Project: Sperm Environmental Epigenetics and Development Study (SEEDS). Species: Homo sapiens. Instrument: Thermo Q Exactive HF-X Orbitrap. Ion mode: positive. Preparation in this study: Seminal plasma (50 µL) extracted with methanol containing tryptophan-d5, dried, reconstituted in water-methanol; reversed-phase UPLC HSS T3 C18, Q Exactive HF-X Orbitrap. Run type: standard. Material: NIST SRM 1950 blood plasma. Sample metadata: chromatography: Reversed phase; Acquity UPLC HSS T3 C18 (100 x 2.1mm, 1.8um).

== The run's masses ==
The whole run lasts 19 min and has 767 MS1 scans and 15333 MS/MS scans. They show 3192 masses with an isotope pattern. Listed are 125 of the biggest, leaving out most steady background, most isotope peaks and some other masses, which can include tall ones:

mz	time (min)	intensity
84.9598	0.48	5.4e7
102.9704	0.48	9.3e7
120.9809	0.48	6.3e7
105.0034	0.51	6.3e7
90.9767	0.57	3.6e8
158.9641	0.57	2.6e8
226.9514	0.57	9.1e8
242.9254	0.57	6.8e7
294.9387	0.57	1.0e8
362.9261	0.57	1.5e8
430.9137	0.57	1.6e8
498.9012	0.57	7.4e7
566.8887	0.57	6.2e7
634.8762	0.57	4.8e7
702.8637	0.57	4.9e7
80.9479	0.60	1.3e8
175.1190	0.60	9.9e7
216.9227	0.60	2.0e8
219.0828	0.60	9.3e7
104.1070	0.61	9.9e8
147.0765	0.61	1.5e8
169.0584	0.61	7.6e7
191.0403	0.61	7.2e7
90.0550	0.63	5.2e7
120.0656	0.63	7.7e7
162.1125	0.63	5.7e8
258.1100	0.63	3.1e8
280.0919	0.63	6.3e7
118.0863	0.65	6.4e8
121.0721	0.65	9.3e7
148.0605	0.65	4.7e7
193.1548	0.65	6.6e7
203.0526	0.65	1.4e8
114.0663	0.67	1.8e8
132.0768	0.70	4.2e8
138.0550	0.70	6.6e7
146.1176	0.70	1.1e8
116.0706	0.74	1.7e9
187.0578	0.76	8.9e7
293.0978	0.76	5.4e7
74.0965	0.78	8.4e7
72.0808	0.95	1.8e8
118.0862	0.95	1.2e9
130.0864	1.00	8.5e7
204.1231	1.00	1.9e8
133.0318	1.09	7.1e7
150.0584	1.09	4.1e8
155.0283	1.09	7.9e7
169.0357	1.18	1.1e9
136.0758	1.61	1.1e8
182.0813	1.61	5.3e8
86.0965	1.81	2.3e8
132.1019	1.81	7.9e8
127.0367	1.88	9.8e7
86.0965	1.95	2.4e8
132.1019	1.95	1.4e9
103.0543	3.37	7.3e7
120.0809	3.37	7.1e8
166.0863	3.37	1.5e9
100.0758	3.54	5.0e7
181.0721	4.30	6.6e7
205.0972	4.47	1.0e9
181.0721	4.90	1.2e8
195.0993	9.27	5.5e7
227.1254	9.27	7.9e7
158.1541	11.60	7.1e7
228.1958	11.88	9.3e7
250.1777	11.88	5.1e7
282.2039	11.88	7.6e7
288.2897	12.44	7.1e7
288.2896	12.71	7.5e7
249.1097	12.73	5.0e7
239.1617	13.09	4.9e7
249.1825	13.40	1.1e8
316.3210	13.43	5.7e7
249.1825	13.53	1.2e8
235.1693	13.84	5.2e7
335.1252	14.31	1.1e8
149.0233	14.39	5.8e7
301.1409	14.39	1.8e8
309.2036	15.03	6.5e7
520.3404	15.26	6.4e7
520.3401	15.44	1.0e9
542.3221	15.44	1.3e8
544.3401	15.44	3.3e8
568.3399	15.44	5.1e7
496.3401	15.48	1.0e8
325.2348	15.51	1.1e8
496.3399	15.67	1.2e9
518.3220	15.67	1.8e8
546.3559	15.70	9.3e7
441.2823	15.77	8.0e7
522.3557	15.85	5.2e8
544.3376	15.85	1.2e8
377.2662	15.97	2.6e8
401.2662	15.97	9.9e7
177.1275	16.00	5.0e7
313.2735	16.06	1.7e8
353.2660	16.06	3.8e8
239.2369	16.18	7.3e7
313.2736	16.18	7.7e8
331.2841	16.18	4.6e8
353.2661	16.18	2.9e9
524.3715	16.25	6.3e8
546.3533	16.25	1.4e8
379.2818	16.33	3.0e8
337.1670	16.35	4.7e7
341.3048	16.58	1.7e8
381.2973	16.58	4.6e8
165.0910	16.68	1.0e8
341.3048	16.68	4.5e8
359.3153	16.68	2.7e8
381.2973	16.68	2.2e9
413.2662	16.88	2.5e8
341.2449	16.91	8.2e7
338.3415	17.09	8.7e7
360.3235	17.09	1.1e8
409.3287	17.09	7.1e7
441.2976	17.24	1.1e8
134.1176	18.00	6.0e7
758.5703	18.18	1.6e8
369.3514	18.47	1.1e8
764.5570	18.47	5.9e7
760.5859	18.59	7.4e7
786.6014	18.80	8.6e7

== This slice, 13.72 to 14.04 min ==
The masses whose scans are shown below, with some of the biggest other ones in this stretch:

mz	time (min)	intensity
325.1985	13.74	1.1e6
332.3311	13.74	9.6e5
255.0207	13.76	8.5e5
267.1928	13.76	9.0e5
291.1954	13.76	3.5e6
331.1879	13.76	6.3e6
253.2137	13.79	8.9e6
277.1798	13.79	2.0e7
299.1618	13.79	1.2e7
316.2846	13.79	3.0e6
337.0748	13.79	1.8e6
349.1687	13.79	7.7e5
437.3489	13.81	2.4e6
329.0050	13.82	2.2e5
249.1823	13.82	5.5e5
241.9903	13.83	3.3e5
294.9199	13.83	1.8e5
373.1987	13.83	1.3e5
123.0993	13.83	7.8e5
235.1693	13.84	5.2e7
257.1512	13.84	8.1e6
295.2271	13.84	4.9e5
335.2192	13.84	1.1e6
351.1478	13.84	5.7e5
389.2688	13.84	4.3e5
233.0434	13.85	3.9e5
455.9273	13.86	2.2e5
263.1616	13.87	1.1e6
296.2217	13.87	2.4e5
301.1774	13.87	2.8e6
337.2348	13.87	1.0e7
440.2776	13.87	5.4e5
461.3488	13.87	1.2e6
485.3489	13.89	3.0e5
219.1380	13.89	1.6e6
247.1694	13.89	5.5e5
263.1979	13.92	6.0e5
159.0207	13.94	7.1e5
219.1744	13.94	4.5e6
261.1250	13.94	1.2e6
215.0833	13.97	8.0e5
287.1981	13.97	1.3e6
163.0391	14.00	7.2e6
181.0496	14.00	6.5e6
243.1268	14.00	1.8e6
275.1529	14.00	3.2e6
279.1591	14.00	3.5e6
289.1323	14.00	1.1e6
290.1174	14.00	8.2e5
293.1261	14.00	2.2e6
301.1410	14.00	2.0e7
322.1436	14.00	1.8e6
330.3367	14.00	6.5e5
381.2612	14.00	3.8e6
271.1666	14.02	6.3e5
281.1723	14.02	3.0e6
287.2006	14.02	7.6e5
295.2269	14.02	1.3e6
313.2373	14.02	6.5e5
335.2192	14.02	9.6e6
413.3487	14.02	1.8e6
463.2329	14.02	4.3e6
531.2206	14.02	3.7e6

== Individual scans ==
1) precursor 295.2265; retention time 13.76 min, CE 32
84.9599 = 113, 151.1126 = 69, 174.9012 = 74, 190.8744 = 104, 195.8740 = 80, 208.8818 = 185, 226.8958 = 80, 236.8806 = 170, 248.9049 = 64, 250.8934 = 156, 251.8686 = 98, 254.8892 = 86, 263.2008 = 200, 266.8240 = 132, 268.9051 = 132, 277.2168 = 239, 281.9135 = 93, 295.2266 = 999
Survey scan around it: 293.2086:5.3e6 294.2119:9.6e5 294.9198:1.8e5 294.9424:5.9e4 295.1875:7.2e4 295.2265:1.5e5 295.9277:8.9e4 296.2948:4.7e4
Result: Composition C18H31O3+; not identified further. A better scan would help confirm this. The spectrum may be mixed.

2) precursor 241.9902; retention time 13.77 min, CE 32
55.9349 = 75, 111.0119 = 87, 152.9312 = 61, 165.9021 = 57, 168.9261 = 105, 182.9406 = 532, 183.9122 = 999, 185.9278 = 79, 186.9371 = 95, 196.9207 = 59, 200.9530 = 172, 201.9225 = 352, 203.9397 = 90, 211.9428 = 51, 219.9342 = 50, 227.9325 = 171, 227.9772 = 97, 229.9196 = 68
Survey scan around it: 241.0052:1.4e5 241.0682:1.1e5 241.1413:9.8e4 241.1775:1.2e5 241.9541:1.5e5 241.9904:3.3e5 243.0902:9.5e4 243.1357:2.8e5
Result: Likely inorganic or metal-containing ion.

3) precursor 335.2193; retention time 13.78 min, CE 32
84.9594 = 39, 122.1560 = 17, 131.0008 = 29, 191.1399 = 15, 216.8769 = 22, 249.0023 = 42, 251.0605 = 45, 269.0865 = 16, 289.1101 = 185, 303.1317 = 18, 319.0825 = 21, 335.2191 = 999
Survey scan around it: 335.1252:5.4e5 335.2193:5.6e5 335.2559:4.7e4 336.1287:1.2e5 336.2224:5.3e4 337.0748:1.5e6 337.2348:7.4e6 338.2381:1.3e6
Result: Tentative composition C18H32NaO4+. A better scan would help confirm this. The spectrum may be mixed.

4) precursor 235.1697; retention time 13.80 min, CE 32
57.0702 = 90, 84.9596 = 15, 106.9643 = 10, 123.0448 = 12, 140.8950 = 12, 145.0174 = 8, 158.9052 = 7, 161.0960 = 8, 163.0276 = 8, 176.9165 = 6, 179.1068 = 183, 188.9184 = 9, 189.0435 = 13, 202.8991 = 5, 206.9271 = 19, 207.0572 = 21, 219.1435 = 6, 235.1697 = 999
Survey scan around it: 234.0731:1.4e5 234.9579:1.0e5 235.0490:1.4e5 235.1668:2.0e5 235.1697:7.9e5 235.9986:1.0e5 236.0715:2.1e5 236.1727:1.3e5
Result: C15H23O2+; most likely C15H22O2 as [M+H]+. No structure assigned. A better scan would help confirm this. The spectrum may be mixed.
Assigned peaks: 57.0702 C4H9+ (C11H14O2 lost); 123.0448 C7H7O2+ (C8H16 lost); 161.0960 C11H13O+ (C4H10O lost); 179.1068 C11H15O2+ (C4H8 lost); 235.1697 C15H23O2+ precursor

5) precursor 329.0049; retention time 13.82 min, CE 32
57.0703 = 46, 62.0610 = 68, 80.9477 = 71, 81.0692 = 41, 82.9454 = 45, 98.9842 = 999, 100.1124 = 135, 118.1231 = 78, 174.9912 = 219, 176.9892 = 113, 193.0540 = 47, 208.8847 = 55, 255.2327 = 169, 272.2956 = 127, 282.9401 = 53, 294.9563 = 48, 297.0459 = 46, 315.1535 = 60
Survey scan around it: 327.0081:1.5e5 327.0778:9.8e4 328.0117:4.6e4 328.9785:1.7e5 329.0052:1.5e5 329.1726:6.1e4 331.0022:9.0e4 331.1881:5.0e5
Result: Tentative composition C9H19Cl3O4P+. What was isolated is the M+2 isotope of that ion. The spectrum may be mixed.

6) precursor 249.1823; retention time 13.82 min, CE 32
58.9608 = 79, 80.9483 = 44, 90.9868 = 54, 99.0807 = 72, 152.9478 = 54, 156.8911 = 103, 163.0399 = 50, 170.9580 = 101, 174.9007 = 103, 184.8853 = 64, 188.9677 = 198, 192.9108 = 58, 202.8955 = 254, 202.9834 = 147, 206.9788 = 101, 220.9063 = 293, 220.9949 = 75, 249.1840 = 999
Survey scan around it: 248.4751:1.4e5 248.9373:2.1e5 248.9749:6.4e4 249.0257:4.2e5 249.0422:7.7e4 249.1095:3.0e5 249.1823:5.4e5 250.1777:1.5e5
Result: Likely inorganic or metal-containing ion. The spectrum may be mixed.

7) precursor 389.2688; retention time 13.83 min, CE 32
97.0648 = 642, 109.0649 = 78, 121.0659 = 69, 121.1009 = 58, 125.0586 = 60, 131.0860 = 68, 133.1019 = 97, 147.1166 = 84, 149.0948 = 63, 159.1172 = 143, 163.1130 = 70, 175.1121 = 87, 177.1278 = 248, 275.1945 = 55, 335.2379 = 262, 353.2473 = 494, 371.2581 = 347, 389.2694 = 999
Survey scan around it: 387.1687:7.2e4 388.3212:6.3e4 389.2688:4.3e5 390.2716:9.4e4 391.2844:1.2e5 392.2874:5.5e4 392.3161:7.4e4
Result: Composition C24H37O4+; not identified further. Likely class: Steroids and steroid derivatives.
Assigned peaks: 97.0648 C6H9O+; 109.0649 C7H9O+; 121.1009 C9H13+; 131.0860 C10H11+; 133.1019 C10H13+; 147.1166 C11H15+; 159.1172 C12H15+; 175.1121 C12H15O+; 177.1278 C12H17O+; 335.2379 C24H31O+ (3 H2O lost); 353.2473 C24H33O2+ (2 H2O lost); 371.2581 C24H35O3+ (H2O lost); 389.2694 C24H37O4+ precursor

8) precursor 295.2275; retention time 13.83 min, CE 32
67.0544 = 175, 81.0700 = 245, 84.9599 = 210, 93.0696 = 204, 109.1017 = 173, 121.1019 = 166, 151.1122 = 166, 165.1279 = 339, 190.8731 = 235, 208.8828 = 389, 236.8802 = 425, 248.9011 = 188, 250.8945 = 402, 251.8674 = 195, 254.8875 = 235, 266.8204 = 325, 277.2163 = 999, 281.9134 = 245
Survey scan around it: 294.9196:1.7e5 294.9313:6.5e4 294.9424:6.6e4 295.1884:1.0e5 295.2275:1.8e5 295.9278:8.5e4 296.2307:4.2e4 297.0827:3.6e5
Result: Neutral losses: H2O to 277.2163. By mass alone: 165.1279 C11H17O+, 151.1122 C10H15O+, 109.1017 C8H13+, 93.0696 C7H9+, 81.0700 C6H9+, 67.0544 C5H7+. No confident formula. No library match. The spectrum may be mixed.

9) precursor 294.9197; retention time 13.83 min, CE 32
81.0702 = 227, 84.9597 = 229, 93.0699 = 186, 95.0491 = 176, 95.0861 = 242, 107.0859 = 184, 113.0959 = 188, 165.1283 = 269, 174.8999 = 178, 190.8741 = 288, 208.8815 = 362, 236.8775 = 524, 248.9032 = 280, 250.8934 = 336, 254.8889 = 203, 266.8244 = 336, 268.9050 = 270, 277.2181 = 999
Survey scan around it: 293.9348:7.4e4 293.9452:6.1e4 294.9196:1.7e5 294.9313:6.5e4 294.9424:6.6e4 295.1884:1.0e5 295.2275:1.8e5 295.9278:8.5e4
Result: Likely inorganic or metal-containing ion. A better scan would help confirm this. The spectrum may be mixed.

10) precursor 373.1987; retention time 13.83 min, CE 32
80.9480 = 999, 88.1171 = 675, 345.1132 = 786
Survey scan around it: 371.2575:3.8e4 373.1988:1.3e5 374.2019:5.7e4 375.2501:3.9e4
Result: Tentative composition C20H30NaO5+.

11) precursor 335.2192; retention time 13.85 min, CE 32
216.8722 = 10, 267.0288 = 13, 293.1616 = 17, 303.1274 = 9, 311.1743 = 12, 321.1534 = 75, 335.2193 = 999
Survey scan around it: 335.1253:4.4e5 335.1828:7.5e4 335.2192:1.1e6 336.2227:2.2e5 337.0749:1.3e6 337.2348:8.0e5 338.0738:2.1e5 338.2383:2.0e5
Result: Tentative composition C18H32NaO4+. A better scan would help confirm this.

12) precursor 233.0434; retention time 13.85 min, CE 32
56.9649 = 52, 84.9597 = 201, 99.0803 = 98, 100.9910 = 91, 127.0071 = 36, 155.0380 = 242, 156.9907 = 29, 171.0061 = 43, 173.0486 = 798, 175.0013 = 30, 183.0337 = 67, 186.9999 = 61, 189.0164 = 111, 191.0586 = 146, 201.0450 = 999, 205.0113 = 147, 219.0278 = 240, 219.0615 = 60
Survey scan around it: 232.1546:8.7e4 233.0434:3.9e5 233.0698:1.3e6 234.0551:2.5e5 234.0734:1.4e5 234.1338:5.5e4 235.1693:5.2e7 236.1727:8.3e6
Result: No confident formula. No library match. The spectrum may be mixed.

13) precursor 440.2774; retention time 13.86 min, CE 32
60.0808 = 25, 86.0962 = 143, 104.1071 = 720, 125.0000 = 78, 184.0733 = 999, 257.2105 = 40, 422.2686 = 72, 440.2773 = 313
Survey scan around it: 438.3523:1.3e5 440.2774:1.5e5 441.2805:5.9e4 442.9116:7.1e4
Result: Fragments are those of a lysophosphatidylcholine. Mass fits LPC 12:0, C20H42NO7P, as [M+H]+. The spectrum gives chain length, not branching or attachment site.
Assigned peaks: 86.0962 C5H12N+; 104.1071 C5H14NO+; 125.0000 C2H6O4P+; 184.0733 C5H15NO4P+; 257.2105 C15H29O3+ (C5H14NO4P lost); 440.2773 C20H43NO7P+ precursor

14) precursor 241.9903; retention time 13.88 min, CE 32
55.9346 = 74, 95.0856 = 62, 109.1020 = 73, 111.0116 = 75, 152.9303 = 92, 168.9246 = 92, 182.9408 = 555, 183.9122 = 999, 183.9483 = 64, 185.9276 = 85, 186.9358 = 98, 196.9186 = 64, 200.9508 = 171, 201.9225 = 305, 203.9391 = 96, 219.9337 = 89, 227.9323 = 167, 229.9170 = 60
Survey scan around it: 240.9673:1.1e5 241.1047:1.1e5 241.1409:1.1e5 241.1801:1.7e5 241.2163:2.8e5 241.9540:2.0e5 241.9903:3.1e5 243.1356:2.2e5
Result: Likely inorganic or metal-containing ion. The spectrum may be mixed.

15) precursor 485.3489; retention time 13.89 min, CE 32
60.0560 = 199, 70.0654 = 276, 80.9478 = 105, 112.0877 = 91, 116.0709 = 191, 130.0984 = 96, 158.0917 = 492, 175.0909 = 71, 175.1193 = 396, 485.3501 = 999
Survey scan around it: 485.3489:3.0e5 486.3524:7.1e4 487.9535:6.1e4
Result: Composition C28H45N4O3+; not identified further. Likely class: Carboxylic acids and derivatives.
Assigned peaks: 70.0654 C4H8N+; 112.0877 C5H10N3+; 116.0709 C5H10NO2+; 130.0984 C5H12N3O+; 158.0917 C6H12N3O2+; 175.1193 C6H15N4O2+; 485.3501 C28H45N4O3+ precursor

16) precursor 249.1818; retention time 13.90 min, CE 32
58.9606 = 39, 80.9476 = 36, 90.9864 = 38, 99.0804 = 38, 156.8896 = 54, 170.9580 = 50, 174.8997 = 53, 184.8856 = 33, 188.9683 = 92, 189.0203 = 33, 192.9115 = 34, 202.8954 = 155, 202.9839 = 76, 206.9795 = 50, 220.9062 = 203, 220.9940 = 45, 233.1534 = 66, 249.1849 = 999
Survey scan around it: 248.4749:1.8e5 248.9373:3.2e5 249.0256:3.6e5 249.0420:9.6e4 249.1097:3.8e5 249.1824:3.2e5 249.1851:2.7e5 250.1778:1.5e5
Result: Likely inorganic or metal-containing ion. The spectrum may be mixed.

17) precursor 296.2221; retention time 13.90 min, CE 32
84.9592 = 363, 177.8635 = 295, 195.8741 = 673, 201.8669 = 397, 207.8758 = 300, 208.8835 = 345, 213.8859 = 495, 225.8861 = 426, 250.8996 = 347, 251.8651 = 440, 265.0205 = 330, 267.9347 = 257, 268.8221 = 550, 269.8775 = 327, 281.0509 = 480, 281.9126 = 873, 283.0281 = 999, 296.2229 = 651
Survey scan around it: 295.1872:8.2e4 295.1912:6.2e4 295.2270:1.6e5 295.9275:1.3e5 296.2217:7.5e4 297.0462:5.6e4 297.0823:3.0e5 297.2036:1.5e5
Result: Likely inorganic or metal-containing ion. The spectrum may be mixed.

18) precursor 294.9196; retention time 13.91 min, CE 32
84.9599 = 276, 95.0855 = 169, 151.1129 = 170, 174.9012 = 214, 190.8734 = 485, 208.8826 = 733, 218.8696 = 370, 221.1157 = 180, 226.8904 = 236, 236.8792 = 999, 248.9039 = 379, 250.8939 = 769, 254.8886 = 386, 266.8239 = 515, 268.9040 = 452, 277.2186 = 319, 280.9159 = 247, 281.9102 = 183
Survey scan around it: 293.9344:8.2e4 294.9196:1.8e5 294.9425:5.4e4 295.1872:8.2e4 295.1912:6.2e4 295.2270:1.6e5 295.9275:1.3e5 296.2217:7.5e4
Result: Likely inorganic or metal-containing ion. The spectrum may be mixed.

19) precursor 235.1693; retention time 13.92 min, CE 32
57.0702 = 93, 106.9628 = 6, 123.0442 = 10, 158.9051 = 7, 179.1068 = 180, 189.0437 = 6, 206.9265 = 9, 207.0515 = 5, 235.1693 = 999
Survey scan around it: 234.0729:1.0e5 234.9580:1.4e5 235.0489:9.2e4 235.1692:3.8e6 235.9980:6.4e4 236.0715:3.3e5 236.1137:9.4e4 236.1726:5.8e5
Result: [M+H]+ of C15H22O2, probably 3,5-Ditert-butyl-4-hydroxybenzaldehyde, CC(C)(C)c1cc(C=O)cc(C(C)(C)C)c1O.
Chance of each structure for C15H22O2 [M+H]+: 88% 3,5-Ditert-butyl-4-hydroxybenzaldehyde, CC(C)(C)c1cc(C=O)cc(C(C)(C)C)c1O; 6% 3,5-Di-tert-butylsalicylaldehyde, CC(C)(C)c1cc(C=O)c(O)c(C(C)(C)C)c1; 6% other
Assigned peaks: 57.0702 C4H9+ (piece *C(C)(C)C); 123.0442 C7H7O2+ (C8H16 lost); 179.1068 C11H15O2+ (piece *c1cc(C=O)cc(C(C)(C)C)c1O); 235.1693 C15H23O2+ precursor

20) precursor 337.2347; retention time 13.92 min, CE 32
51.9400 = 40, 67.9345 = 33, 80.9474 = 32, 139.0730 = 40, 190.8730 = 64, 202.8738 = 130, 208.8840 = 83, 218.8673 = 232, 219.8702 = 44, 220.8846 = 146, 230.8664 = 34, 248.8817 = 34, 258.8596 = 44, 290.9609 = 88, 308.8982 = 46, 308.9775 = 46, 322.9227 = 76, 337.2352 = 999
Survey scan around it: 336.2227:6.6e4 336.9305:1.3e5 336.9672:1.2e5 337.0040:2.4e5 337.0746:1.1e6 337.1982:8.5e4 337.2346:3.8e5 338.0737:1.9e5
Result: Tentative composition C18H34NaO4+. Another ion of the same compound would help confirm this. The spectrum may be mixed.

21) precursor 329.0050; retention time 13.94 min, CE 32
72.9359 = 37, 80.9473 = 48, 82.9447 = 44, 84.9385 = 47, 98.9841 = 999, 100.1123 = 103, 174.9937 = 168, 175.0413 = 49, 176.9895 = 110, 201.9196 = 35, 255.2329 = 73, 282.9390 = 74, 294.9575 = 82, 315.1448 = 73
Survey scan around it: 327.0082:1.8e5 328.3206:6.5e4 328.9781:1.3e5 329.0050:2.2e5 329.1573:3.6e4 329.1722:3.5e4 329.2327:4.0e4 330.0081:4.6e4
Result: Likely inorganic or metal-containing ion. The spectrum may be mixed.

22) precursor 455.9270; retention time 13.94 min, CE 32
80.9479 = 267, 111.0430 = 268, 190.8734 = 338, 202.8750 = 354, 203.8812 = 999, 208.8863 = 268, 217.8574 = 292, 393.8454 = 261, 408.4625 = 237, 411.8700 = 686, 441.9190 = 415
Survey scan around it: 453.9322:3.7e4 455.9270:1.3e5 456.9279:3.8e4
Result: Likely inorganic or metal-containing ion.

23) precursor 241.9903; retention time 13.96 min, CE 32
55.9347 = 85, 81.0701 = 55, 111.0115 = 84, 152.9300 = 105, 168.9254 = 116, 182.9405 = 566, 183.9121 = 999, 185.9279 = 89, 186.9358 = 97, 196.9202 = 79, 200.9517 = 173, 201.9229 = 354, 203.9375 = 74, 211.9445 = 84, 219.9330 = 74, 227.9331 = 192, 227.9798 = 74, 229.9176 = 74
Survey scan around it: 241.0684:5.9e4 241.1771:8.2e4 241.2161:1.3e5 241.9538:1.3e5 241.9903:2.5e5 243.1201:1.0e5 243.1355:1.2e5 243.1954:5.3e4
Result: Likely inorganic or metal-containing ion.

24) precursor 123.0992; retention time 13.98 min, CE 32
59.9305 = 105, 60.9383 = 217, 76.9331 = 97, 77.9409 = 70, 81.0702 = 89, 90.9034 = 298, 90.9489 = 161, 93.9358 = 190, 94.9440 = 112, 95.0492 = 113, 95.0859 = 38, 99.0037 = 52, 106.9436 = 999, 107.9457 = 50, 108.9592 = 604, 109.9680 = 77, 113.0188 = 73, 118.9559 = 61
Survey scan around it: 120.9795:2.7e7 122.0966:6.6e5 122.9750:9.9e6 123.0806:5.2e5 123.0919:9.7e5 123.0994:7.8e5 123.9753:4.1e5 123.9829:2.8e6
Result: No confident formula. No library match. The spectrum may be mixed.

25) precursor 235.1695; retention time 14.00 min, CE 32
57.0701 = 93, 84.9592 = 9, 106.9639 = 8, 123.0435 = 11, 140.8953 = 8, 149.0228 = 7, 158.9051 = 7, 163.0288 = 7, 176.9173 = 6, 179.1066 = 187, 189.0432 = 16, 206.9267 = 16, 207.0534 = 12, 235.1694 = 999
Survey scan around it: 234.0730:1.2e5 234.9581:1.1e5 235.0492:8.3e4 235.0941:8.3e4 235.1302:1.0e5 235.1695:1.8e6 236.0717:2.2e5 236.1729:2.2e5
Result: Composition C15H23O2+; not identified further. A better scan would help confirm this.
Chance of each structure for C15H22O2 [M+H]+: 13% Petasol, C=C(C)C1CC2(C)C(=CC1=O)CCC(O)C2C; 5% 3,5-Ditert-butyl-4-hydroxybenzaldehyde, CC(C)(C)c1cc(C=O)cc(C(C)(C)C)c1O; 82% other
Assigned peaks: 57.0701 C4H9+ (C11H14O2 lost); 123.0435 C7H7O2+ (C8H16 lost); 179.1066 C11H15O2+ (C4H8 lost); 235.1694 C15H23O2+ precursor

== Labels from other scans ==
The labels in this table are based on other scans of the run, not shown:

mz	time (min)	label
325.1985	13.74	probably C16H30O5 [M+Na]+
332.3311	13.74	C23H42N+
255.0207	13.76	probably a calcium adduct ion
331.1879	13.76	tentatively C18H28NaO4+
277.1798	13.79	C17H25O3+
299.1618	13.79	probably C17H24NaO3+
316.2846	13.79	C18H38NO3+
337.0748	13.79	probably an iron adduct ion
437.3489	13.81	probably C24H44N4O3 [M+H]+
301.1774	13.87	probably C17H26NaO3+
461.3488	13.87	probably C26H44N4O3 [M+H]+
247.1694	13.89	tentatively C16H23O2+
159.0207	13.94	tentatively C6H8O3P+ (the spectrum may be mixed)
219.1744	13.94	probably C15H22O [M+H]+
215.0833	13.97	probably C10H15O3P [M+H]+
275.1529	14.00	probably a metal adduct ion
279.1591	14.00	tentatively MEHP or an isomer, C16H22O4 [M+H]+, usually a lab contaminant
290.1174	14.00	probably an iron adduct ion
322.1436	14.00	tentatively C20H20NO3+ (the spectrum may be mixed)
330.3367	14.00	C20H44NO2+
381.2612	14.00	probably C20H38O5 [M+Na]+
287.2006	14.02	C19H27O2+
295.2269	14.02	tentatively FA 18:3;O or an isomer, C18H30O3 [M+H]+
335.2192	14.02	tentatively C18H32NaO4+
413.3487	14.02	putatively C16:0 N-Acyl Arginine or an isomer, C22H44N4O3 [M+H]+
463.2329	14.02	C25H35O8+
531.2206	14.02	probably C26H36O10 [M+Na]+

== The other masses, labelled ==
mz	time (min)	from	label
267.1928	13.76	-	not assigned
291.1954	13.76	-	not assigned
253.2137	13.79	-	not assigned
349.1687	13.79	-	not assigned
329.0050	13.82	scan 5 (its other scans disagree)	perhaps an isotope peak of C9H19Cl3O4P+
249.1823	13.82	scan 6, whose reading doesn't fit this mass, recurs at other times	not assigned (perhaps background, or a peak's tail)
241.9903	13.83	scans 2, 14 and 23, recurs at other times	probably an inorganic or metal-containing ion (perhaps background, or a peak's tail)
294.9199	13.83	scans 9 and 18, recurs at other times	probably an inorganic or metal-containing ion (perhaps background, or a peak's tail)
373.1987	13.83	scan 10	tentatively C20H30NaO5+
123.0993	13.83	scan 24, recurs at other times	not assigned (perhaps background, or a peak's tail)
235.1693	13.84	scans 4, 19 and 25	likely 3,5-Ditert-butyl-4-hydroxybenzaldehyde, C15H22O2 [M+H]+, usually a lab contaminant
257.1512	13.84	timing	probably [M+Na]+ of the molecule that gives 235.1693 (likely 3,5-Ditert-butyl-4-hydroxybenzaldehyde), usually a lab contaminant
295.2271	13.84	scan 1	probably C18H31O3+ (the spectrum may be mixed)
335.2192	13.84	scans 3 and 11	tentatively C18H32NaO4+ (the spectrum may be mixed)
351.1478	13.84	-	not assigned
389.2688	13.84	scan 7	C24H37O4+
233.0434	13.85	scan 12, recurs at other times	not assigned (perhaps background, or a peak's tail)
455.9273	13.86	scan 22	probably an inorganic or metal-containing ion
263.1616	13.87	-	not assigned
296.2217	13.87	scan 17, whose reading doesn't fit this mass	not assigned
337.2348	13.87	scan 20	tentatively C18H34NaO4+ (the spectrum may be mixed)
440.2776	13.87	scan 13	LPC 12:0, C20H42NO7P [M+H]+
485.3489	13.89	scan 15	C28H45N4O3+
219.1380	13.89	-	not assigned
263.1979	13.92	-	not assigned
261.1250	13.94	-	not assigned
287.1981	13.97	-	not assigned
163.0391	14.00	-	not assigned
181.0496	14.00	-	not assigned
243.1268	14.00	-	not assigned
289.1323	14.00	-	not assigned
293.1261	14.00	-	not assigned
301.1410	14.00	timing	probably [M+Na]+ of the molecule that gives 279.1591 (tentatively MEHP or an isomer), usually a lab contaminant
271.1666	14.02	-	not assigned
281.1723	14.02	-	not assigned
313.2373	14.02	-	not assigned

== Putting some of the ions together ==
- At 13.84 min, 2 masses probably come from one molecule, likely 3,5-Ditert-butyl-4-hydroxybenzaldehyde (C15H22O2), usually a lab contaminant: 235.1693 [M+H]+ and 257.1512 [M+Na]+.
- At 14.00 min, 2 masses probably come from one molecule, tentatively MEHP or an isomer (C16H22O4), usually a lab contaminant: 279.1591 [M+H]+ and 301.1410 [M+Na]+.